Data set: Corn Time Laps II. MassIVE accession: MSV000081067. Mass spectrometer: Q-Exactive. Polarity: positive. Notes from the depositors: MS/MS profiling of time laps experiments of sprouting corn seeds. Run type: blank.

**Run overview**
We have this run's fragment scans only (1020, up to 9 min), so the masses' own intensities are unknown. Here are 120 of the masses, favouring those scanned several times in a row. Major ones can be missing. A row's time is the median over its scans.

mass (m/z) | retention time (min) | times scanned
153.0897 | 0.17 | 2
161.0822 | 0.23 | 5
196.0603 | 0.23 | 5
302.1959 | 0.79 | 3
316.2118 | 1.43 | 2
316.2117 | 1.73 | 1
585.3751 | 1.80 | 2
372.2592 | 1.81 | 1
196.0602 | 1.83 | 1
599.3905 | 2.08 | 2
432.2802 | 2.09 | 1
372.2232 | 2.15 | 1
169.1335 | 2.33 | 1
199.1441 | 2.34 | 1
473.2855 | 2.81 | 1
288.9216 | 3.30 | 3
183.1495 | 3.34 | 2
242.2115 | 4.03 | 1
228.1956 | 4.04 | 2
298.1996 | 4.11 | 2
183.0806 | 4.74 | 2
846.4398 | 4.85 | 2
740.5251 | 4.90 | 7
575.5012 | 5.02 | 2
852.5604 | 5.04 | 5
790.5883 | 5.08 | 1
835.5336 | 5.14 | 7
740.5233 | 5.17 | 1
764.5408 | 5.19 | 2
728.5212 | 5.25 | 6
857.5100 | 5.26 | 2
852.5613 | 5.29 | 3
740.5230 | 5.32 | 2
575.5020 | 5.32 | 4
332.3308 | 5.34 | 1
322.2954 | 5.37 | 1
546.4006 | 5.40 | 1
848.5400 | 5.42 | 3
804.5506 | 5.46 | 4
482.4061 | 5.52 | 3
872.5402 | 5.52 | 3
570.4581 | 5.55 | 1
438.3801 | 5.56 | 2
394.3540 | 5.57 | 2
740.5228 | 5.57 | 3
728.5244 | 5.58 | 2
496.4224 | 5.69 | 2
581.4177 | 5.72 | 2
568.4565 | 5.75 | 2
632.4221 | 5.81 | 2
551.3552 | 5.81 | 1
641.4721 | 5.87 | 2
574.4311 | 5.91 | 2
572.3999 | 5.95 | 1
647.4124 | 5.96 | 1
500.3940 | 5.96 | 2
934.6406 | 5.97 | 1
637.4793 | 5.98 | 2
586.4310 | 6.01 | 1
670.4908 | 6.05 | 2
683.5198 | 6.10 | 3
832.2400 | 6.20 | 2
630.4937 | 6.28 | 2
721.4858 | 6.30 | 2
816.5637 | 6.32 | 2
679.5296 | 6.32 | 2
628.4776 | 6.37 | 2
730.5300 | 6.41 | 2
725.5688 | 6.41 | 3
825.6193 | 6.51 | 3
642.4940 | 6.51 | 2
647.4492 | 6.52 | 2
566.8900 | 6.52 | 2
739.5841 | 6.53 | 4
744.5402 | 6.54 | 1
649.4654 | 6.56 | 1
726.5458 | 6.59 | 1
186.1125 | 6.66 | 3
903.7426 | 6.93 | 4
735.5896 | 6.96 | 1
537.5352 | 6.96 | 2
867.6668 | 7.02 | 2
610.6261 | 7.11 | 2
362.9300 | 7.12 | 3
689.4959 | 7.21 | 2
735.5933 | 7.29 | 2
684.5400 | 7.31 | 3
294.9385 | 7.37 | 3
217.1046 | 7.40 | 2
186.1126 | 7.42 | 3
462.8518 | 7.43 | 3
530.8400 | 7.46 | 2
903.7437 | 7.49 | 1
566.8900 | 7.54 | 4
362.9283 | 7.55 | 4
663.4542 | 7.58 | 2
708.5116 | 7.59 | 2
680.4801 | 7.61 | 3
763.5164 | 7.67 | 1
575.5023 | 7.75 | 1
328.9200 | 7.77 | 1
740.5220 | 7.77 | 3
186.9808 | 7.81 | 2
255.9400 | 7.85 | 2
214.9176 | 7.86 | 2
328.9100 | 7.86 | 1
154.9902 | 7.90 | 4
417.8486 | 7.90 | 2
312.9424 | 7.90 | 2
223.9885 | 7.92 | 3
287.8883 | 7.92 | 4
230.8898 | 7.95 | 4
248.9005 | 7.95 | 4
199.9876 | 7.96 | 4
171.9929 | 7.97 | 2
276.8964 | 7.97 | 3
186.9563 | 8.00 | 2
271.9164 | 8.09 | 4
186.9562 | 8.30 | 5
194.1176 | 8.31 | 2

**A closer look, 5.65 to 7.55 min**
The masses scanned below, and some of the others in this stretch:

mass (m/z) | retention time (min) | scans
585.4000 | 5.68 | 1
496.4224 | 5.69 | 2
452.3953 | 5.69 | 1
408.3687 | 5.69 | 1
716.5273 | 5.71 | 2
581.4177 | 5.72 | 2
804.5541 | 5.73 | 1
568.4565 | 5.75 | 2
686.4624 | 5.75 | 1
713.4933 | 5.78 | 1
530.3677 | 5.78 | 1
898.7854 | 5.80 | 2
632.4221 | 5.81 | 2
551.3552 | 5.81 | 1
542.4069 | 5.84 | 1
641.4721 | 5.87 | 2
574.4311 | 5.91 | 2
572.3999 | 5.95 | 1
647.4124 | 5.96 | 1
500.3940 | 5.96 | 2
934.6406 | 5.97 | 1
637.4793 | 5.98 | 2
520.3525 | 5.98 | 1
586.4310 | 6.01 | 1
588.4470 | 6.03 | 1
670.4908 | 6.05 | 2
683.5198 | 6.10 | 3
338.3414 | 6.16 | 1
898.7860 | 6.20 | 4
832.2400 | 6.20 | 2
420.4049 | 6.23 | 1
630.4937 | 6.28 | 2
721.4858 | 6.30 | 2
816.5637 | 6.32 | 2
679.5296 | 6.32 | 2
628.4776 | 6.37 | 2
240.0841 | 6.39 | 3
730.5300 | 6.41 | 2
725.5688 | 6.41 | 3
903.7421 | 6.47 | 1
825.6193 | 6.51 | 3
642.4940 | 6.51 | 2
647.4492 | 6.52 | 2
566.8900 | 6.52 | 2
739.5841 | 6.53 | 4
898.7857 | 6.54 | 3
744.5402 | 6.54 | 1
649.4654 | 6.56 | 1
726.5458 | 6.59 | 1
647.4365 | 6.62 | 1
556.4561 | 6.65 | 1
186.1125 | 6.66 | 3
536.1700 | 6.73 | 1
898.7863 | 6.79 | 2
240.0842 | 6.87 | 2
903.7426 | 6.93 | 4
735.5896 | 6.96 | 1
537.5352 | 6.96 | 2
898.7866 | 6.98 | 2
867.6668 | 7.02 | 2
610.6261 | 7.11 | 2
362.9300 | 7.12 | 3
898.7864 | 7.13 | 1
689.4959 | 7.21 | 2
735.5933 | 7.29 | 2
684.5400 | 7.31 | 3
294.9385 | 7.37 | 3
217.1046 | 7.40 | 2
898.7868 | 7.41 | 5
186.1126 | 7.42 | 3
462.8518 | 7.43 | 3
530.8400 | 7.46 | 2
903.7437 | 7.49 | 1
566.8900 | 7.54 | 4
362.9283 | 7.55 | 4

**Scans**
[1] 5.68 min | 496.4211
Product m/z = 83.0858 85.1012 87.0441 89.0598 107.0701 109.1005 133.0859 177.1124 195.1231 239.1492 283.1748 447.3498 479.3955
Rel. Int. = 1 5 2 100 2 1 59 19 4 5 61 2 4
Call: Ion C26H58NO7+, likely [M+NH4]+ of C26H54O7; structure open. Estimated probability 0.92. Likely class: Organooxygen compounds.
Peak formulas, by exact mass: m/z 85.1012 C6H13+; m/z 195.1231 C8H19O5+; m/z 239.1492 C10H23O6+; m/z 283.1748 C12H27O7+; m/z 479.3955 C26H55O7+ (NH3 lost)

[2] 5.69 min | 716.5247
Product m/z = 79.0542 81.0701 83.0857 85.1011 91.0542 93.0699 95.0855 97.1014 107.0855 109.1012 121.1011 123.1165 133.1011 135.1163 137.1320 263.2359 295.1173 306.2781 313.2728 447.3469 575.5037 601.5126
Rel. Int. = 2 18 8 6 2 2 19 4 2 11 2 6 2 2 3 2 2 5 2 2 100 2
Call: phosphatidylethanolamine; PE 34:2; C39H74NO8P; [M+H]+.
Peak formulas, by exact mass: m/z 81.0701 C6H9+; m/z 83.0857 C6H11+; m/z 85.1011 C6H13+; m/z 95.0855 C7H11+; m/z 109.1012 C8H13+; m/z 123.1165 C9H15+; m/z 306.2781 C20H36NO+; m/z 575.5037 C37H67O4+

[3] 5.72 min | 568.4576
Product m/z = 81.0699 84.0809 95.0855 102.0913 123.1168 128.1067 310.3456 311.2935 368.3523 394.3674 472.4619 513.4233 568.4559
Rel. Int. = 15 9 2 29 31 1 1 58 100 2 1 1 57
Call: Ion formula C33H62NO6+; adduct and structure open. Estimated probability 0.99. Likely class: Fatty Acyls.
Peak formulas, by exact mass: m/z 81.0699 C6H9+; m/z 84.0809 C5H10N+; m/z 102.0913 C5H12NO+; m/z 123.1168 C9H15+; m/z 311.2935 C20H39O2+; m/z 368.3523 C23H46NO2+; m/z 568.4559 C33H62NO6+ (precursor)

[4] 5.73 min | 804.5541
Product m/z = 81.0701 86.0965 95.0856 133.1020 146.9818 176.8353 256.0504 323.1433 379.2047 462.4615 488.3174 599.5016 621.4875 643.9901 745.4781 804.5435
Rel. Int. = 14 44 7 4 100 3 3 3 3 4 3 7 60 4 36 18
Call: Ion C44H80NNaO8P+, likely [M+Na]+ of C44H80NO8P; structure open. Estimated probability 0.96. Likely class: Glycerophospholipids.
Peak formulas, by exact mass: m/z 81.0701 C6H9+; m/z 86.0965 C5H12N+; m/z 95.0856 C7H11+; m/z 146.9818 C2H5NaO4P+; m/z 745.4781 C41H71NaO8P+ (C3H9N lost); m/z 804.5435 C44H80NNaO8P+ (precursor)

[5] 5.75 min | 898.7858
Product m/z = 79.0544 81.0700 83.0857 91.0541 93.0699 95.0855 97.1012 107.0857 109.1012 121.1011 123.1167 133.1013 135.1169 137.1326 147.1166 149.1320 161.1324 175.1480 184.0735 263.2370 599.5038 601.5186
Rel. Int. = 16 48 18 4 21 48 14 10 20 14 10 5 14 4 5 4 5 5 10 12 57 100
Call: [M+NH4]+ of TG 54:5, C57H100O6 (rule-based lipid annotation).
Peak formulas, by exact mass: m/z 79.0544 C6H7+; m/z 81.0700 C6H9+; m/z 83.0857 C6H11+; m/z 93.0699 C7H9+; m/z 95.0855 C7H11+; m/z 97.1012 C7H13+; m/z 107.0857 C8H11+; m/z 109.1012 C8H13+; m/z 121.1011 C9H13+; m/z 123.1167 C9H15+; m/z 133.1013 C10H13+; m/z 135.1169 C10H15+; m/z 147.1166 C11H15+; m/z 149.1320 C11H17+; m/z 161.1324 C12H17+; m/z 175.1480 C13H19+; m/z 263.2370 C18H31O+; m/z 599.5038 C39H67O4+; m/z 601.5186 C39H69O4+

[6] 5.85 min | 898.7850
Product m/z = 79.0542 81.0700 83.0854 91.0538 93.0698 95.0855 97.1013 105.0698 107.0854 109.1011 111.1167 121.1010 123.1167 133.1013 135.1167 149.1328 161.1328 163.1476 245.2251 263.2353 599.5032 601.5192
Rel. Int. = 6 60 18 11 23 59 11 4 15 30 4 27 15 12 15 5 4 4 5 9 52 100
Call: Level 3: TG 54:5 | C57H100O6 | [M+NH4]+.
Peak formulas, by exact mass: m/z 79.0542 C6H7+; m/z 81.0700 C6H9+; m/z 83.0854 C6H11+; m/z 91.0538 C7H7+; m/z 93.0698 C7H9+; m/z 95.0855 C7H11+; m/z 97.1013 C7H13+; m/z 105.0698 C8H9+; m/z 107.0854 C8H11+; m/z 109.1011 C8H13+; m/z 111.1167 C8H15+; m/z 121.1010 C9H13+; m/z 123.1167 C9H15+; m/z 133.1013 C10H13+; m/z 135.1167 C10H15+; m/z 149.1328 C11H17+; m/z 161.1328 C12H17+; m/z 599.5032 C39H67O4+; m/z 601.5192 C39H69O4+

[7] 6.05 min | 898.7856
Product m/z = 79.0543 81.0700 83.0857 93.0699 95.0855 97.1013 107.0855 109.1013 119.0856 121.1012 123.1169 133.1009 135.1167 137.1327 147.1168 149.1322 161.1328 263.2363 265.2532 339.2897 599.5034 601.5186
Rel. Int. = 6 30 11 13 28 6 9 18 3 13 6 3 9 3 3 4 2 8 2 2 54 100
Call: triacylglycerol; TG 54:5; C57H100O6; [M+NH4]+.
Peak formulas, by exact mass: m/z 79.0543 C6H7+; m/z 81.0700 C6H9+; m/z 83.0857 C6H11+; m/z 93.0699 C7H9+; m/z 95.0855 C7H11+; m/z 97.1013 C7H13+; m/z 107.0855 C8H11+; m/z 109.1013 C8H13+; m/z 121.1012 C9H13+; m/z 123.1169 C9H15+; m/z 135.1167 C10H15+; m/z 263.2363 C18H31O+; m/z 599.5034 C39H67O4+; m/z 601.5186 C39H69O4+

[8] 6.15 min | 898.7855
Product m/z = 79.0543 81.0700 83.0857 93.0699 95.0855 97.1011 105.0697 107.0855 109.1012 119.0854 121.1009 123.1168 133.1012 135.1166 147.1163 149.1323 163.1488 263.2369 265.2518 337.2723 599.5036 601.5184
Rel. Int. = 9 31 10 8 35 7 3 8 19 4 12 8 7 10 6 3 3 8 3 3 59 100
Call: Level 3: TG 54:5 | C57H100O6 | [M+NH4]+.
Peak formulas, by exact mass: m/z 79.0543 C6H7+; m/z 81.0700 C6H9+; m/z 83.0857 C6H11+; m/z 93.0699 C7H9+; m/z 95.0855 C7H11+; m/z 97.1011 C7H13+; m/z 107.0855 C8H11+; m/z 109.1012 C8H13+; m/z 121.1009 C9H13+; m/z 123.1168 C9H15+; m/z 133.1012 C10H13+; m/z 135.1166 C10H15+; m/z 147.1163 C11H15+; m/z 263.2369 C18H31O+; m/z 599.5036 C39H67O4+; m/z 601.5184 C39H69O4+

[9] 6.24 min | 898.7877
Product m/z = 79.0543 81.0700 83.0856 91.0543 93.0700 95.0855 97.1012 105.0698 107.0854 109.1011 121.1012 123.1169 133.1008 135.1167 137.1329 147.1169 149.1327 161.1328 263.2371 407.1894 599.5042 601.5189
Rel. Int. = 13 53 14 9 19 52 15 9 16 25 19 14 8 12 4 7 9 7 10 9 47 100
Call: [M+NH4]+ of TG 54:5, C57H100O6 (rule-based lipid annotation).
Peak formulas, by exact mass: m/z 79.0543 C6H7+; m/z 81.0700 C6H9+; m/z 83.0856 C6H11+; m/z 91.0543 C7H7+; m/z 93.0700 C7H9+; m/z 95.0855 C7H11+; m/z 97.1012 C7H13+; m/z 105.0698 C8H9+; m/z 107.0854 C8H11+; m/z 109.1011 C8H13+; m/z 121.1012 C9H13+; m/z 123.1169 C9H15+; m/z 133.1008 C10H13+; m/z 135.1167 C10H15+; m/z 137.1329 C10H17+; m/z 147.1169 C11H15+; m/z 149.1327 C11H17+; m/z 161.1328 C12H17+; m/z 263.2371 C18H31O+; m/z 599.5042 C39H67O4+; m/z 601.5189 C39H69O4+

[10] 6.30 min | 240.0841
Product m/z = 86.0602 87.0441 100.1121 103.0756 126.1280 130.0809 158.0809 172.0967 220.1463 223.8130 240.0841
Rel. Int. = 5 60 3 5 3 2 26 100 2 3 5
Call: Ion C9H15NNaO5+, likely [M+Na]+ of C9H15NO5; structure open. Estimated probability 0.92. Likely class: Carboxylic acids and derivatives. Another ion of the same compound would help confirm this.
Peak formulas, by exact mass: m/z 86.0602 C4H8NO+; m/z 87.0441 C4H7O2+; m/z 103.0756 C5H11O2+; m/z 158.0809 C7H12NO3+ (C2H3NaO2 lost); m/z 172.0967 C8H14NO3+ (CHNaO2 lost); m/z 240.0841 C9H15NNaO5+ (precursor)

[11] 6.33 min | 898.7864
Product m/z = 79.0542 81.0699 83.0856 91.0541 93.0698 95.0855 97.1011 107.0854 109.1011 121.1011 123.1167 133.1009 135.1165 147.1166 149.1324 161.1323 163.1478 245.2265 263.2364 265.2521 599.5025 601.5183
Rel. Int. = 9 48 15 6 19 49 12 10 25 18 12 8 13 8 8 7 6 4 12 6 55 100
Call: triacylglycerol; TG 54:5; C57H100O6; [M+NH4]+. Only the total of carbons and double bonds is known.
Peak formulas, by exact mass: m/z 79.0542 C6H7+; m/z 81.0699 C6H9+; m/z 83.0856 C6H11+; m/z 91.0541 C7H7+; m/z 93.0698 C7H9+; m/z 95.0855 C7H11+; m/z 97.1011 C7H13+; m/z 107.0854 C8H11+; m/z 109.1011 C8H13+; m/z 121.1011 C9H13+; m/z 123.1167 C9H15+; m/z 133.1009 C10H13+; m/z 135.1165 C10H15+; m/z 147.1166 C11H15+; m/z 149.1324 C11H17+; m/z 161.1323 C12H17+; m/z 163.1478 C12H19+; m/z 263.2364 C18H31O+; m/z 265.2521 C18H33O+; m/z 599.5025 C39H67O4+; m/z 601.5183 C39H69O4+

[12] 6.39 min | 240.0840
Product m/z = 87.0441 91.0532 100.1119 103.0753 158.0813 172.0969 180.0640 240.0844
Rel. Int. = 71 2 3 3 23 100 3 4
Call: Ion C9H15NNaO5+, likely [M+Na]+ of C9H15NO5; structure open. Estimated probability 0.92. Likely class: Carboxylic acids and derivatives. Another ion of the same compound would help confirm this.
Peak formulas, by exact mass: m/z 87.0441 C4H7O2+; m/z 158.0813 C7H12NO3+ (C2H3NaO2 lost); m/z 172.0969 C8H14NO3+ (CHNaO2 lost); m/z 240.0844 C9H15NNaO5+ (precursor)

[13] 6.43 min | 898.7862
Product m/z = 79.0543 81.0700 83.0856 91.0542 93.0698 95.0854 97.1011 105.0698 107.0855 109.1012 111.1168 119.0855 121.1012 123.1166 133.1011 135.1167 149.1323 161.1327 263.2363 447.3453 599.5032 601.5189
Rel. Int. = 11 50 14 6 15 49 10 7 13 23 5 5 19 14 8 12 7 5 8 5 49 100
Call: Lipid: TG 54:5 (C57H100O6, [M+NH4]+). Only the total of carbons and double bonds is known.
Peak formulas, by exact mass: m/z 79.0543 C6H7+; m/z 81.0700 C6H9+; m/z 83.0856 C6H11+; m/z 91.0542 C7H7+; m/z 93.0698 C7H9+; m/z 95.0854 C7H11+; m/z 97.1011 C7H13+; m/z 105.0698 C8H9+; m/z 107.0855 C8H11+; m/z 109.1012 C8H13+; m/z 111.1168 C8H15+; m/z 119.0855 C9H11+; m/z 121.1012 C9H13+; m/z 123.1166 C9H15+; m/z 133.1011 C10H13+; m/z 135.1167 C10H15+; m/z 149.1323 C11H17+; m/z 161.1327 C12H17+; m/z 263.2363 C18H31O+; m/z 447.3453 C28H47O4+; m/z 599.5032 C39H67O4+; m/z 601.5189 C39H69O4+

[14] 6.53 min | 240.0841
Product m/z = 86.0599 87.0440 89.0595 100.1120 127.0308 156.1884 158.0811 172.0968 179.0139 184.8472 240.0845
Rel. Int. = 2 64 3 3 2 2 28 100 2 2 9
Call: Ion C9H15NNaO5+, likely [M+Na]+ of C9H15NO5; structure open. Estimated probability 0.92. Likely class: Carboxylic acids and derivatives. Another ion of the same compound would help confirm this.
Peak formulas, by exact mass: m/z 87.0440 C4H7O2+; m/z 158.0811 C7H12NO3+ (C2H3NaO2 lost); m/z 172.0968 C8H14NO3+ (CHNaO2 lost); m/z 240.0845 C9H15NNaO5+ (precursor)

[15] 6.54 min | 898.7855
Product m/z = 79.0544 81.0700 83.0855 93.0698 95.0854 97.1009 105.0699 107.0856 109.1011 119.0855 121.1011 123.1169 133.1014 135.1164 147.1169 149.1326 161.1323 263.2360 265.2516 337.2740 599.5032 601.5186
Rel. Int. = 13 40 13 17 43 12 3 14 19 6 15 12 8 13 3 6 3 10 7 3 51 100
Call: Lipid: TG 54:5 (C57H100O6, [M+NH4]+).
Peak formulas, by exact mass: m/z 79.0544 C6H7+; m/z 81.0700 C6H9+; m/z 83.0855 C6H11+; m/z 93.0698 C7H9+; m/z 95.0854 C7H11+; m/z 97.1009 C7H13+; m/z 107.0856 C8H11+; m/z 109.1011 C8H13+; m/z 119.0855 C9H11+; m/z 121.1011 C9H13+; m/z 123.1169 C9H15+; m/z 133.1014 C10H13+; m/z 135.1164 C10H15+; m/z 149.1326 C11H17+; m/z 263.2360 C18H31O+; m/z 265.2516 C18H33O+; m/z 599.5032 C39H67O4+; m/z 601.5186 C39H69O4+

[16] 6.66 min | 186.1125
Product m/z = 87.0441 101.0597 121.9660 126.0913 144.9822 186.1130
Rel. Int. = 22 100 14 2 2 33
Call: Ion formula C9H16NO3+; adduct and structure open. Estimated probability 0.99.
Peak formulas, by exact mass: m/z 87.0441 C4H7O2+ (C5H9NO lost); m/z 101.0597 C5H9O2+ (C4H7NO lost); m/z 186.1130 C9H16NO3+ (precursor)

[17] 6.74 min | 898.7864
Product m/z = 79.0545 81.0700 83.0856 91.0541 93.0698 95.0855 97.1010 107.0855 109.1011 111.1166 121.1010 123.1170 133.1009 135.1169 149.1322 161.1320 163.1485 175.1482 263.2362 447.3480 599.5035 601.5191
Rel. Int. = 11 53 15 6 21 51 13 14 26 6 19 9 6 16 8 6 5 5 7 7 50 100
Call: [M+NH4]+ of TG 54:5, C57H100O6 (rule-based lipid annotation).
Peak formulas, by exact mass: m/z 79.0545 C6H7+; m/z 81.0700 C6H9+; m/z 83.0856 C6H11+; m/z 91.0541 C7H7+; m/z 93.0698 C7H9+; m/z 95.0855 C7H11+; m/z 97.1010 C7H13+; m/z 107.0855 C8H11+; m/z 109.1011 C8H13+; m/z 111.1166 C8H15+; m/z 121.1010 C9H13+; m/z 123.1170 C9H15+; m/z 133.1009 C10H13+; m/z 135.1169 C10H15+; m/z 149.1322 C11H17+; m/z 161.1320 C12H17+; m/z 163.1485 C12H19+; m/z 175.1482 C13H19+; m/z 263.2362 C18H31O+; m/z 447.3480 C28H47O4+; m/z 599.5035 C39H67O4+; m/z 601.5191 C39H69O4+

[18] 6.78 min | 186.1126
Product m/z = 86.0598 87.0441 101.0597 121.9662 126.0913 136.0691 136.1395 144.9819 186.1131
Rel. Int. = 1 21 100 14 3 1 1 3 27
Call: Ion formula C9H16NO3+; adduct and structure open. Estimated probability 0.99.
Peak formulas, by exact mass: m/z 87.0441 C4H7O2+ (C5H9NO lost); m/z 101.0597 C5H9O2+ (C4H7NO lost); m/z 186.1131 C9H16NO3+ (precursor)

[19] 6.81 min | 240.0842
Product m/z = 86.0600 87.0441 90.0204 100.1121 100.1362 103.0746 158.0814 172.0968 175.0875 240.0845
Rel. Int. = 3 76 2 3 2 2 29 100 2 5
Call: Ion C9H15NNaO5+, likely [M+Na]+ of C9H15NO5; structure open. Estimated probability 0.92. Likely class: Carboxylic acids and derivatives. Another ion of the same compound would help confirm this.
Peak formulas, by exact mass: m/z 87.0441 C4H7O2+; m/z 158.0814 C7H12NO3+ (C2H3NaO2 lost); m/z 172.0968 C8H14NO3+ (CHNaO2 lost); m/z 240.0845 C9H15NNaO5+ (precursor)

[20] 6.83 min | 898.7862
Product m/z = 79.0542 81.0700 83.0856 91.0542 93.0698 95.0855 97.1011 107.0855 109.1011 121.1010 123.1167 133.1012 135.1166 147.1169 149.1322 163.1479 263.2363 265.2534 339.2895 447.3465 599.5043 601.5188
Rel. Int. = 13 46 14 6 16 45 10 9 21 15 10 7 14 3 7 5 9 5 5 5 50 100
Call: triacylglycerol; TG 54:5; C57H100O6; [M+NH4]+.
Peak formulas, by exact mass: m/z 79.0542 C6H7+; m/z 81.0700 C6H9+; m/z 83.0856 C6H11+; m/z 91.0542 C7H7+; m/z 93.0698 C7H9+; m/z 95.0855 C7H11+; m/z 97.1011 C7H13+; m/z 107.0855 C8H11+; m/z 109.1011 C8H13+; m/z 121.1010 C9H13+; m/z 123.1167 C9H15+; m/z 133.1012 C10H13+; m/z 135.1166 C10H15+; m/z 149.1322 C11H17+; m/z 163.1479 C12H19+; m/z 263.2363 C18H31O+; m/z 265.2534 C18H33O+; m/z 339.2895 C21H39O3+; m/z 447.3465 C28H47O4+; m/z 599.5043 C39H67O4+; m/z 601.5188 C39H69O4+

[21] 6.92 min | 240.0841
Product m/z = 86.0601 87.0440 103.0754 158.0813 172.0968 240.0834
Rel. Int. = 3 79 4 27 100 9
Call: Ion C9H15NNaO5+, likely [M+Na]+ of C9H15NO5; structure open. Estimated probability 0.92. Likely class: Carboxylic acids and derivatives. Another ion of the same compound would help confirm this.
Peak formulas, by exact mass: m/z 87.0440 C4H7O2+; m/z 158.0813 C7H12NO3+ (C2H3NaO2 lost); m/z 172.0968 C8H14NO3+ (CHNaO2 lost); m/z 240.0834 C9H15NNaO5+ (precursor)

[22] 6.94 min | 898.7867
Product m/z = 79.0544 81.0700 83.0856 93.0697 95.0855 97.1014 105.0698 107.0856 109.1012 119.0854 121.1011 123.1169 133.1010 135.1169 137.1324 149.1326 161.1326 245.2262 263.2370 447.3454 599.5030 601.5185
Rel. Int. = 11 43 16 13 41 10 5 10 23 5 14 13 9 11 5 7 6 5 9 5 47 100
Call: Level 3: TG 54:5 | C57H100O6 | [M+NH4]+.
Peak formulas, by exact mass: m/z 79.0544 C6H7+; m/z 81.0700 C6H9+; m/z 83.0856 C6H11+; m/z 93.0697 C7H9+; m/z 95.0855 C7H11+; m/z 97.1014 C7H13+; m/z 105.0698 C8H9+; m/z 107.0856 C8H11+; m/z 109.1012 C8H13+; m/z 119.0854 C9H11+; m/z 121.1011 C9H13+; m/z 123.1169 C9H15+; m/z 133.1010 C10H13+; m/z 135.1169 C10H15+; m/z 137.1324 C10H17+; m/z 149.1326 C11H17+; m/z 161.1326 C12H17+; m/z 245.2262 C18H29+; m/z 263.2370 C18H31O+; m/z 447.3454 C28H47O4+; m/z 599.5030 C39H67O4+; m/z 601.5185 C39H69O4+

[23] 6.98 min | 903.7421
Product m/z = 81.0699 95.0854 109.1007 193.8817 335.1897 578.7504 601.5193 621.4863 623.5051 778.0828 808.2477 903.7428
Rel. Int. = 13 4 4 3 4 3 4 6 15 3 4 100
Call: Ion C57H100NaO6+, likely [M+Na]+ of C57H100O6; structure open. Estimated probability 0.92. Likely class: Glycerolipids.
Peak formulas, by exact mass: m/z 81.0699 C6H9+; m/z 95.0854 C7H11+; m/z 109.1007 C8H13+; m/z 601.5193 C39H69O4+; m/z 623.5051 C41H67O4+; m/z 903.7428 C57H100NaO6+ (precursor)

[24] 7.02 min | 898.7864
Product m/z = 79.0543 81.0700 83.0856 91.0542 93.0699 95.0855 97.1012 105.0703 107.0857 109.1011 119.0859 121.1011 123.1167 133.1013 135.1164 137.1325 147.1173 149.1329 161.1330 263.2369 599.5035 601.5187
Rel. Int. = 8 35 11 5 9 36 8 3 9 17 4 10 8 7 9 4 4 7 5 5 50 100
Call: triacylglycerol; TG 54:5; C57H100O6; [M+NH4]+.
Peak formulas, by exact mass: m/z 79.0543 C6H7+; m/z 81.0700 C6H9+; m/z 83.0856 C6H11+; m/z 91.0542 C7H7+; m/z 93.0699 C7H9+; m/z 95.0855 C7H11+; m/z 97.1012 C7H13+; m/z 107.0857 C8H11+; m/z 109.1011 C8H13+; m/z 119.0859 C9H11+; m/z 121.1011 C9H13+; m/z 123.1167 C9H15+; m/z 133.1013 C10H13+; m/z 135.1164 C10H15+; m/z 147.1173 C11H15+; m/z 149.1329 C11H17+; m/z 161.1330 C12H17+; m/z 263.2369 C18H31O+; m/z 599.5035 C39H67O4+; m/z 601.5187 C39H69O4+

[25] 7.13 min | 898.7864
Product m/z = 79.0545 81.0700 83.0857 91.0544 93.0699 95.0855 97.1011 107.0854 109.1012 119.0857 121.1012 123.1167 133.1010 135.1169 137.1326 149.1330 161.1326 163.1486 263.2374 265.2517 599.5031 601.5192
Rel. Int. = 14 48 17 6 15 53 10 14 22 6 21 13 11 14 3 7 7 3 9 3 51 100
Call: triacylglycerol; TG 54:5; C57H100O6; [M+NH4]+.
Peak formulas, by exact mass: m/z 79.0545 C6H7+; m/z 81.0700 C6H9+; m/z 83.0857 C6H11+; m/z 91.0544 C7H7+; m/z 93.0699 C7H9+; m/z 95.0855 C7H11+; m/z 97.1011 C7H13+; m/z 107.0854 C8H11+; m/z 109.1012 C8H13+; m/z 119.0857 C9H11+; m/z 121.1012 C9H13+; m/z 123.1167 C9H15+; m/z 133.1010 C10H13+; m/z 135.1169 C10H15+; m/z 149.1330 C11H17+; m/z 161.1326 C12H17+; m/z 263.2374 C18H31O+; m/z 599.5031 C39H67O4+; m/z 601.5192 C39H69O4+

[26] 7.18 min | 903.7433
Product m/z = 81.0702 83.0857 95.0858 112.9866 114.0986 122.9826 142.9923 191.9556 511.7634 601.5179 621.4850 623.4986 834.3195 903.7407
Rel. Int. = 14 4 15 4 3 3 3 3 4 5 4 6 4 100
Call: Ion C57H100NaO6+, likely [M+Na]+ of C57H100O6; structure open. Estimated probability 0.91. Likely class: Glycerolipids.
Peak formulas, by exact mass: m/z 81.0702 C6H9+; m/z 83.0857 C6H11+; m/z 95.0858 C7H11+; m/z 112.9866 C4HO4+; m/z 623.4986 C39H68NaO4+; m/z 903.7407 C57H100NaO6+ (precursor)

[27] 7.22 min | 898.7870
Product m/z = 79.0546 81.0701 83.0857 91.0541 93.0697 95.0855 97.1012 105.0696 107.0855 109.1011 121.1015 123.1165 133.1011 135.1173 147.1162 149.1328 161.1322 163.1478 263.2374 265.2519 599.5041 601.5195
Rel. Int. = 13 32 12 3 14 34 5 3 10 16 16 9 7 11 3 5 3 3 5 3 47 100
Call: Lipid: TG 54:5 (C57H100O6, [M+NH4]+).
Peak formulas, by exact mass: m/z 79.0546 C6H7+; m/z 81.0701 C6H9+; m/z 83.0857 C6H11+; m/z 93.0697 C7H9+; m/z 95.0855 C7H11+; m/z 97.1012 C7H13+; m/z 107.0855 C8H11+; m/z 109.1011 C8H13+; m/z 121.1015 C9H13+; m/z 123.1165 C9H15+; m/z 133.1011 C10H13+; m/z 135.1173 C10H15+; m/z 149.1328 C11H17+; m/z 263.2374 C18H31O+; m/z 599.5041 C39H67O4+; m/z 601.5195 C39H69O4+

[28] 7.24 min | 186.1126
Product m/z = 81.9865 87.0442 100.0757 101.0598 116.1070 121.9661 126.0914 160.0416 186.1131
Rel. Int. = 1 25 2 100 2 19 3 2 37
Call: Ion formula C9H16NO3+; adduct and structure open. Estimated probability 0.99.
Peak formulas, by exact mass: m/z 87.0442 C4H7O2+ (C5H9NO lost); m/z 101.0598 C5H9O2+ (C4H7NO lost); m/z 186.1131 C9H16NO3+ (precursor)

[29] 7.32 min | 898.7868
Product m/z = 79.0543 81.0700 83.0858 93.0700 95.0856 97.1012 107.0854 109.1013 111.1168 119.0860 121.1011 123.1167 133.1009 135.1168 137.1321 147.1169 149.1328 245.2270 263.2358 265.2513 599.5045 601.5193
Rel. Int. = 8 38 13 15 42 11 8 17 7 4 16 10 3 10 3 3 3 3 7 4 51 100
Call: [M+NH4]+ of TG 54:5, C57H100O6 (rule-based lipid annotation).
Peak formulas, by exact mass: m/z 79.0543 C6H7+; m/z 81.0700 C6H9+; m/z 83.0858 C6H11+; m/z 93.0700 C7H9+; m/z 95.0856 C7H11+; m/z 97.1012 C7H13+; m/z 107.0854 C8H11+; m/z 109.1013 C8H13+; m/z 111.1168 C8H15+; m/z 121.1011 C9H13+; m/z 123.1167 C9H15+; m/z 135.1168 C10H15+; m/z 263.2358 C18H31O+; m/z 599.5045 C39H67O4+; m/z 601.5193 C39H69O4+

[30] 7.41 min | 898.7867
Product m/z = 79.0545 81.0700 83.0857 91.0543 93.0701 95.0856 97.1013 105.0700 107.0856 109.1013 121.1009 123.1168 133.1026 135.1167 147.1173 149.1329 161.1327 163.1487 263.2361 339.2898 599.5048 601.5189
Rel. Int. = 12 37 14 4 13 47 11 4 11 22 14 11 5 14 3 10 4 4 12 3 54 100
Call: Lipid: TG 54:5 (C57H100O6, [M+NH4]+). Only the total of carbons and double bonds is known.
Peak formulas, by exact mass: m/z 79.0545 C6H7+; m/z 81.0700 C6H9+; m/z 83.0857 C6H11+; m/z 93.0701 C7H9+; m/z 95.0856 C7H11+; m/z 97.1013 C7H13+; m/z 105.0700 C8H9+; m/z 107.0856 C8H11+; m/z 109.1013 C8H13+; m/z 121.1009 C9H13+; m/z 123.1168 C9H15+; m/z 135.1167 C10H15+; m/z 149.1329 C11H17+; m/z 263.2361 C18H31O+; m/z 599.5048 C39H67O4+; m/z 601.5189 C39H69O4+

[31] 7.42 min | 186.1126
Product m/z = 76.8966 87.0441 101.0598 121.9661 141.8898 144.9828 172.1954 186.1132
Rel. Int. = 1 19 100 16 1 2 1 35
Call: Ion formula C9H16NO3+; adduct and structure open. Estimated probability 0.99.
Peak formulas, by exact mass: m/z 87.0441 C4H7O2+ (C5H9NO lost); m/z 101.0598 C5H9O2+ (C4H7NO lost); m/z 186.1132 C9H16NO3+ (precursor)

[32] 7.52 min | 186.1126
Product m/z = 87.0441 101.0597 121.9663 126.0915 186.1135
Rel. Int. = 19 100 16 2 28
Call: Ion formula C9H16NO3+; adduct and structure open. Estimated probability 0.99.
Peak formulas, by exact mass: m/z 87.0441 C4H7O2+ (C5H9NO lost); m/z 101.0597 C5H9O2+ (C4H7NO lost); m/z 186.1135 C9H16NO3+ (precursor)

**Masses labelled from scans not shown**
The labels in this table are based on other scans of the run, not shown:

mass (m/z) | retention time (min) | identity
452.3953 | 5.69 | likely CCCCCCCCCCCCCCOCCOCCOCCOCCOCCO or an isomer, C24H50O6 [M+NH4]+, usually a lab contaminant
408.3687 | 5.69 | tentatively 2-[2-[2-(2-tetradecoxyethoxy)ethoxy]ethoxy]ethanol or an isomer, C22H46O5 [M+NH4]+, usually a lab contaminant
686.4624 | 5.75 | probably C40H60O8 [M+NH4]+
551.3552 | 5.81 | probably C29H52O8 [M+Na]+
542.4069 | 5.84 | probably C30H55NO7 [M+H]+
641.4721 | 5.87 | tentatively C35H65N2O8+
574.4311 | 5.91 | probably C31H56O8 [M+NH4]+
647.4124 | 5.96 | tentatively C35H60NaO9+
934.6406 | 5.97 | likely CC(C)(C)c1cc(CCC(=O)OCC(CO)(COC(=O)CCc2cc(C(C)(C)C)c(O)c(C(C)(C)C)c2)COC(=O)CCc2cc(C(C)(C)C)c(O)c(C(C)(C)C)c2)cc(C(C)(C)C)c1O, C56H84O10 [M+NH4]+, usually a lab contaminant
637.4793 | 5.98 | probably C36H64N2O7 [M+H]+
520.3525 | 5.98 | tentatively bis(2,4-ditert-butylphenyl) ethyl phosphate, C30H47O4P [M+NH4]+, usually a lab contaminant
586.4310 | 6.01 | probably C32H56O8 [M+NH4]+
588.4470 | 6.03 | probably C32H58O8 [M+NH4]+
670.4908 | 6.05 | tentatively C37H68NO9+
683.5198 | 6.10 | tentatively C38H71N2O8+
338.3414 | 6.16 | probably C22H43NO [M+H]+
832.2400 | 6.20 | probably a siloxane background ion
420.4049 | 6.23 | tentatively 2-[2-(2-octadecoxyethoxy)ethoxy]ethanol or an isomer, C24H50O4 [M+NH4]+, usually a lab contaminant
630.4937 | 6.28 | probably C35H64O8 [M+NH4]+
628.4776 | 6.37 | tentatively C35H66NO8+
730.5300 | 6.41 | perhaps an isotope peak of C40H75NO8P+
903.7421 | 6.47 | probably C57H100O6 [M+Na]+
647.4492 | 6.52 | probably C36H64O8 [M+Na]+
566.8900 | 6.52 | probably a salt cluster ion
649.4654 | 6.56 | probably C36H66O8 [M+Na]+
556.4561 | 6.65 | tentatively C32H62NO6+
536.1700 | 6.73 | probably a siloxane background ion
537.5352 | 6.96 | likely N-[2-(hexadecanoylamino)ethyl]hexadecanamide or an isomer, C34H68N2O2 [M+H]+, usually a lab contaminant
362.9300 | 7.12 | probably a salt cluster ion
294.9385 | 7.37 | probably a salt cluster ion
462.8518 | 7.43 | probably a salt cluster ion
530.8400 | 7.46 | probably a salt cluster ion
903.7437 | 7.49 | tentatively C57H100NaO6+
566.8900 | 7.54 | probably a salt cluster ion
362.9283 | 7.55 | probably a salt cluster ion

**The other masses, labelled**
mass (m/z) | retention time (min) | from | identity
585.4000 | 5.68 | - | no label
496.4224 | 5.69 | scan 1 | probably C26H54O7 [M+NH4]+, in a PEG-type series, so probably a contaminant
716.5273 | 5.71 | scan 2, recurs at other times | PE 34:2, C39H74NO8P [M+H]+ (perhaps background, or a peak's tail)
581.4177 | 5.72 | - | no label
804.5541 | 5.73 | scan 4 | probably C44H80NO8P [M+Na]+
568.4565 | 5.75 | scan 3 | C33H62NO6+
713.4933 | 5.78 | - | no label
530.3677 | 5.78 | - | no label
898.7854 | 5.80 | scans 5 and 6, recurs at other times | TG 54:5, C57H100O6 [M+NH4]+ (perhaps background, or a peak's tail)
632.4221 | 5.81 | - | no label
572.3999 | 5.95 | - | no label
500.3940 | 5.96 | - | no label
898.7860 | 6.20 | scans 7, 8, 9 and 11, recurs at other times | TG 54:5, C57H100O6 [M+NH4]+ (perhaps background, or a peak's tail)
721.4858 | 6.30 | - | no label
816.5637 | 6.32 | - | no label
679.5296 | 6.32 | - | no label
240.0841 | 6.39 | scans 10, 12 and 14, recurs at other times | probably C9H15NO5 [M+Na]+ (perhaps background, or a peak's tail)
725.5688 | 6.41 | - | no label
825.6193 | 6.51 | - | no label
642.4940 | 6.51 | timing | probably [M+NH4]+ of the molecule that gives 647.4492 (C36H64O8)
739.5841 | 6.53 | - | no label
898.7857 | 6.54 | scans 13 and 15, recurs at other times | TG 54:5, C57H100O6 [M+NH4]+ (perhaps background, or a peak's tail)
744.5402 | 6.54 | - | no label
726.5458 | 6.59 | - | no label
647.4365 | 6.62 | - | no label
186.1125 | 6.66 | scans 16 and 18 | C9H16NO3+
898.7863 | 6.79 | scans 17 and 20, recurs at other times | TG 54:5, C57H100O6 [M+NH4]+ (perhaps background, or a peak's tail)
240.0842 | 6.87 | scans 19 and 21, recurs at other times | probably C9H15NO5 [M+Na]+ (perhaps background, or a peak's tail)
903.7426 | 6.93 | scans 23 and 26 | probably C57H100O6 [M+Na]+
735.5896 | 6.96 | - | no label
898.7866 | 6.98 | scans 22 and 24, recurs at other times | TG 54:5, C57H100O6 [M+NH4]+ (perhaps background, or a peak's tail)
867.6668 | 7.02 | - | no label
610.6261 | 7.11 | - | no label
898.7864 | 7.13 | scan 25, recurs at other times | TG 54:5, C57H100O6 [M+NH4]+ (perhaps background, or a peak's tail)
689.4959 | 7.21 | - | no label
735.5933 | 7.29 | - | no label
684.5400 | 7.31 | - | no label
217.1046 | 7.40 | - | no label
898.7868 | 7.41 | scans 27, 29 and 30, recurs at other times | TG 54:5, C57H100O6 [M+NH4]+ (perhaps background, or a peak's tail)
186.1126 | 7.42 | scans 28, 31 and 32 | C9H16NO3+

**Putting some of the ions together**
- At 6.52 min, 2 masses probably come from one molecule, C36H64O8: 647.4492 [M+Na]+ and 642.4940 [M+NH4]+.